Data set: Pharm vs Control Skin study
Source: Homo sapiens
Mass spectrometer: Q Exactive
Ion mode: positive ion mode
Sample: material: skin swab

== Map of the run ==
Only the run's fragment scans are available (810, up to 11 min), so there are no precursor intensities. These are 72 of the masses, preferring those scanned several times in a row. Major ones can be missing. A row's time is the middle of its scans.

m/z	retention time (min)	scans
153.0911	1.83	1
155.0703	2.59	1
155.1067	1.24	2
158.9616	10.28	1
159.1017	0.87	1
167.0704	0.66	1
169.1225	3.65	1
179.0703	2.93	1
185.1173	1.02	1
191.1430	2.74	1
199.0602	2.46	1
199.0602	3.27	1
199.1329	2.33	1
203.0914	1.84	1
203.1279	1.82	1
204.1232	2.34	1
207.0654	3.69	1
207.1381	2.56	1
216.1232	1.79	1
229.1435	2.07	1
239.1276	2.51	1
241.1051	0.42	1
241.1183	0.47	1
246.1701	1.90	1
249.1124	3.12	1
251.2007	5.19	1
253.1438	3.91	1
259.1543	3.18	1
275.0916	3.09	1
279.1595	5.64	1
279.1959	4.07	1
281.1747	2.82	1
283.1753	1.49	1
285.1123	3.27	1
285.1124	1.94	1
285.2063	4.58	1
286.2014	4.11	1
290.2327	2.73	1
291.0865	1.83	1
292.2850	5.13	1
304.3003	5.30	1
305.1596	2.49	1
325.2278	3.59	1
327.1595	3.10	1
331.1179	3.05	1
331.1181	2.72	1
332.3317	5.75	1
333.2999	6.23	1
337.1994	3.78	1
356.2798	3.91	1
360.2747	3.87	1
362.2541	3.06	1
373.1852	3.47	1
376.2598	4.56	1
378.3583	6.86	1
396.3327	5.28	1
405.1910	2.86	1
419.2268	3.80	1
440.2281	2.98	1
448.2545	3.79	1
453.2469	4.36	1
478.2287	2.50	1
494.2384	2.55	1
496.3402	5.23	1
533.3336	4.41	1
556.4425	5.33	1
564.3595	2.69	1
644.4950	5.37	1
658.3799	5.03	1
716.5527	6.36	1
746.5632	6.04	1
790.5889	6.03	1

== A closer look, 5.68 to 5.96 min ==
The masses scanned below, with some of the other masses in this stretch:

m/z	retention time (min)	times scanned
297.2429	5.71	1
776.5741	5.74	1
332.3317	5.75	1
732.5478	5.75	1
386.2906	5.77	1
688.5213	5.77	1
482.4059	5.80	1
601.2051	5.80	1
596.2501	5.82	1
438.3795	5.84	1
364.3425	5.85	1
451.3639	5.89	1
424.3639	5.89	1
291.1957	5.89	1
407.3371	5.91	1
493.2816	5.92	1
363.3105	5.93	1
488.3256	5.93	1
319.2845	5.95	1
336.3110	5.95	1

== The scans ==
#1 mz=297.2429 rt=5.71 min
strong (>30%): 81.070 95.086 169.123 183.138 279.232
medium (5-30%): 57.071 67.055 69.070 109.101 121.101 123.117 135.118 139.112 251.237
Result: Ion formula C18H33O3+; adduct and structure open. Estimated probability 1.00.
Fragment ions: m/z 57.071 C4H9+; m/z 67.055 C5H7+; m/z 69.070 C5H9+; m/z 81.070 C6H9+; m/z 95.086 C7H11+; m/z 109.101 C8H13+; m/z 121.101 C9H13+; m/z 123.117 C9H15+; m/z 135.118 C10H15+; m/z 139.112 C9H15O+; m/z 169.123 C10H17O2+; m/z 183.138 C11H19O2+; m/z 251.237 C17H31O+ (CH2O2 lost); m/z 279.232 C18H31O2+ (H2O lost)

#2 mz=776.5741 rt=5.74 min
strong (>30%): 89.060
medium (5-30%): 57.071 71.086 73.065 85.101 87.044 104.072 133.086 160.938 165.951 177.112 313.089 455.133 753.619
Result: C38H82NO14+; most likely C38H78O14 as [M+NH4]+. No structure assigned. Estimated probability 0.88. Likely class: Organooxygen compounds.
Fragment ions: m/z 57.071 C4H9+; m/z 71.086 C5H11+; m/z 73.065 C4H9O+; m/z 85.101 C6H13+; m/z 87.044 C4H7O2+; m/z 89.060 C4H9O2+; m/z 133.086 C6H13O3+; m/z 177.112 C8H17O4+
Chance of each structure for C38H78O14 [M+NH4]+: CCCCCCCCCCCCOCCOCCOCCOCCOCCOCCOCCOCCOCCOCCOCCOCCOCCO 0.47; not listed 0.53

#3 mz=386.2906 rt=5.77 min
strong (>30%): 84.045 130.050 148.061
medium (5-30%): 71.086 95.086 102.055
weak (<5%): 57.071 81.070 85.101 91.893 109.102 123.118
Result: C21H39NO5, [M+H]+, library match (level 2). SMILES C(CCCCC)CCCCCCCCCC(=O)NC(CCC(=O)O)C(=O)O Branching and double-bond position are not determined by this spectrum.
Fragment ions: m/z 81.070 C6H9+; m/z 84.045 C4H6NO+; m/z 85.101 C6H13+; m/z 95.086 C7H11+; m/z 102.055 C4H8NO2+; m/z 109.102 C8H13+; m/z 123.118 C9H15+; m/z 130.050 C5H8NO3+; m/z 148.061 C5H10NO4+

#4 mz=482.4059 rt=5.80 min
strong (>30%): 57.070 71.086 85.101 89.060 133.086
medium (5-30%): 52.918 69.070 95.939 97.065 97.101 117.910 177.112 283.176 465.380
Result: C25H56NO7+; most likely C25H52O7 as [M+NH4]+. No structure assigned. Estimated probability 0.98.
Fragment ions: m/z 57.070 C4H9+; m/z 69.070 C5H9+; m/z 71.086 C5H11+; m/z 85.101 C6H13+; m/z 97.065 C6H9O+; m/z 97.101 C7H13+; m/z 283.176 C12H27O7+; m/z 465.380 C25H53O7+ (NH3 lost)

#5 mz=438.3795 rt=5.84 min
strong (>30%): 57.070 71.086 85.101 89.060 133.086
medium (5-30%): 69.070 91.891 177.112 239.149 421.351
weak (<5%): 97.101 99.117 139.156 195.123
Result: C23H52NO6+; most likely C23H48O6 as [M+NH4]+. No structure assigned. Estimated probability 0.98. Likely class: Organooxygen compounds.
Fragment ions: m/z 57.070 C4H9+; m/z 69.070 C5H9+; m/z 71.086 C5H11+; m/z 85.101 C6H13+; m/z 97.101 C7H13+; m/z 99.117 C7H15+; m/z 195.123 C8H19O5+; m/z 239.149 C10H23O6+

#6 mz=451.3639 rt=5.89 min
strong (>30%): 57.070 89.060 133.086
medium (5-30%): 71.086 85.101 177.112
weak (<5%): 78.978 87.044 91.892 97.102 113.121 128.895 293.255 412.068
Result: C24H51O7+; most likely C24H50O7 as [M+H]+. No structure assigned. Estimated probability 0.98. Likely class: Organooxygen compounds.
Fragment ions: m/z 57.070 C4H9+; m/z 71.086 C5H11+; m/z 85.101 C6H13+; m/z 87.044 C4H7O2+

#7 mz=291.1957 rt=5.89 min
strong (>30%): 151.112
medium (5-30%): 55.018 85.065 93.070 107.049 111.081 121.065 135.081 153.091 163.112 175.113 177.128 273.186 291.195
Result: Ion formula C18H27O3+; adduct and structure open. Estimated probability 1.00.
Fragment ions: m/z 55.018 C3H3O+; m/z 85.065 C5H9O+; m/z 93.070 C7H9+; m/z 107.049 C7H7O+; m/z 111.081 C7H11O+; m/z 121.065 C8H9O+; m/z 135.081 C9H11O+; m/z 151.112 C10H15O+; m/z 153.091 C9H13O2+; m/z 163.112 C11H15O+; m/z 175.113 C12H15O+; m/z 177.128 C12H17O+; m/z 291.195 C18H27O3+ precursor

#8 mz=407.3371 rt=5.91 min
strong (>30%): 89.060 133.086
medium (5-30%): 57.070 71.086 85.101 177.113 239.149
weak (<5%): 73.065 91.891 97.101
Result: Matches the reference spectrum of Laureth-5. Formula C22H46O6, ion [M+H]+, structure C(CCCCCCCC)CCCOCCOCCOCCOCCOCCO. Branching and double-bond position are not determined by this spectrum.
Fragment ions: m/z 57.070 C4H9+; m/z 71.086 C5H11+; m/z 73.065 C4H9O+; m/z 85.101 C6H13+; m/z 97.101 C7H13+; m/z 239.149 C10H23O6+

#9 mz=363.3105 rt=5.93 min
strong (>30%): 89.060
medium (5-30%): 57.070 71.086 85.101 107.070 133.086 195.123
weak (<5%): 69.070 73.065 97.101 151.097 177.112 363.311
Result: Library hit: 3,6,9,12-Tetraoxatetracosan-1-ol; C20H42O5; [M+H]+; C(CCCCCCCCCC)COCCOCCOCCOCCO. Branching and double-bond position are not determined by this spectrum.
Fragment ions: m/z 57.070 C4H9+; m/z 69.070 C5H9+; m/z 71.086 C5H11+; m/z 73.065 C4H9O+; m/z 85.101 C6H13+; m/z 97.101 C7H13+; m/z 107.070 C4H11O3+; m/z 151.097 C6H15O4+; m/z 195.123 C8H19O5+; m/z 363.311 C20H43O5+ precursor

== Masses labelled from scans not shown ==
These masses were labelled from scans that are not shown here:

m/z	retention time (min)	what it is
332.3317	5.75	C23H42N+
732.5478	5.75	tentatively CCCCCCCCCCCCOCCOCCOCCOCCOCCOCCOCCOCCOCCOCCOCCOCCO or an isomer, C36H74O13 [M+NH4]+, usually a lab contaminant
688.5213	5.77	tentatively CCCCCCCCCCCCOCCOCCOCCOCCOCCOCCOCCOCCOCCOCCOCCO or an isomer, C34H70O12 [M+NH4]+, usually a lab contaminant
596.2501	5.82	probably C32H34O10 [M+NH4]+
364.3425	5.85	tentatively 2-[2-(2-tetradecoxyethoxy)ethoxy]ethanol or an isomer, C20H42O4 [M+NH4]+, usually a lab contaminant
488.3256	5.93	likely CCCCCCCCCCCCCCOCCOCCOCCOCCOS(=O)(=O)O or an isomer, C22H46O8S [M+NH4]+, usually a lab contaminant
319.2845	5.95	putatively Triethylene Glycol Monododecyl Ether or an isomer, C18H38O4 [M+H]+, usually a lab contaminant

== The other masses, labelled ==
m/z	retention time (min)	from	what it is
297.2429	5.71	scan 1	C18H33O3+
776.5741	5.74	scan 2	probably C38H78O14 [M+NH4]+
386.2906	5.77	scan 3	putatively CCCCCCCCCCCCCCCC(=O)NC(CCC(=O)O)C(=O)O or an isomer, C21H39NO5 [M+H]+
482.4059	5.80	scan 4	probably C25H52O7 [M+NH4]+
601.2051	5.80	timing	probably [M+Na]+ of the molecule that gives 596.2501 (C32H34O10)
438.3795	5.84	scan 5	probably C23H48O6 [M+NH4]+
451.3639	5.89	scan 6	probably C24H50O7 [M+H]+, in a PEG-type series, so probably a contaminant
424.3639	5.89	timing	probably [M+NH4]+ of the molecule that gives 407.3371 (putatively Laureth-5 or an isomer), usually a lab contaminant
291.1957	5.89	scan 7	C18H27O3+
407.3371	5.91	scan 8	putatively Laureth-5 or an isomer, C22H46O6 [M+H]+, usually a lab contaminant
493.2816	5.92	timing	probably [M+Na]+ of the molecule that gives 488.3256 (likely CCCCCCCCCCCCCCOCCOCCOCCOCCOS(=O)(=O)O or an isomer), usually a lab contaminant
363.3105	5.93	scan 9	putatively 3,6,9,12-Tetraoxatetracosan-1-ol or an isomer, C20H42O5 [M+H]+, usually a lab contaminant
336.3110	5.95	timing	probably [M+NH4]+ of the molecule that gives 319.2845 (putatively Triethylene Glycol Monododecyl Ether or an isomer), usually a lab contaminant

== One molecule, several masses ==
- At 5.82 min, 2 masses probably come from one molecule, C32H34O10: 596.2501 [M+NH4]+ and 601.2051 [M+Na]+.
- At 5.91 min, 2 masses probably come from one molecule, putatively Laureth-5 or an isomer (C22H46O6), usually a lab contaminant: 407.3371 [M+H]+ and 424.3639 [M+NH4]+.
- At 5.93 min, 2 masses probably come from one molecule, likely CCCCCCCCCCCCCCOCCOCCOCCOCCOS(=O)(=O)O or an isomer (C22H46O8S), usually a lab contaminant: 488.3256 [M+NH4]+ and 493.2816 [M+Na]+.
- At 5.95 min, 2 masses probably come from one molecule, putatively Triethylene Glycol Monododecyl Ether or an isomer (C18H38O4), usually a lab contaminant: 319.2845 [M+H]+ and 336.3110 [M+NH4]+.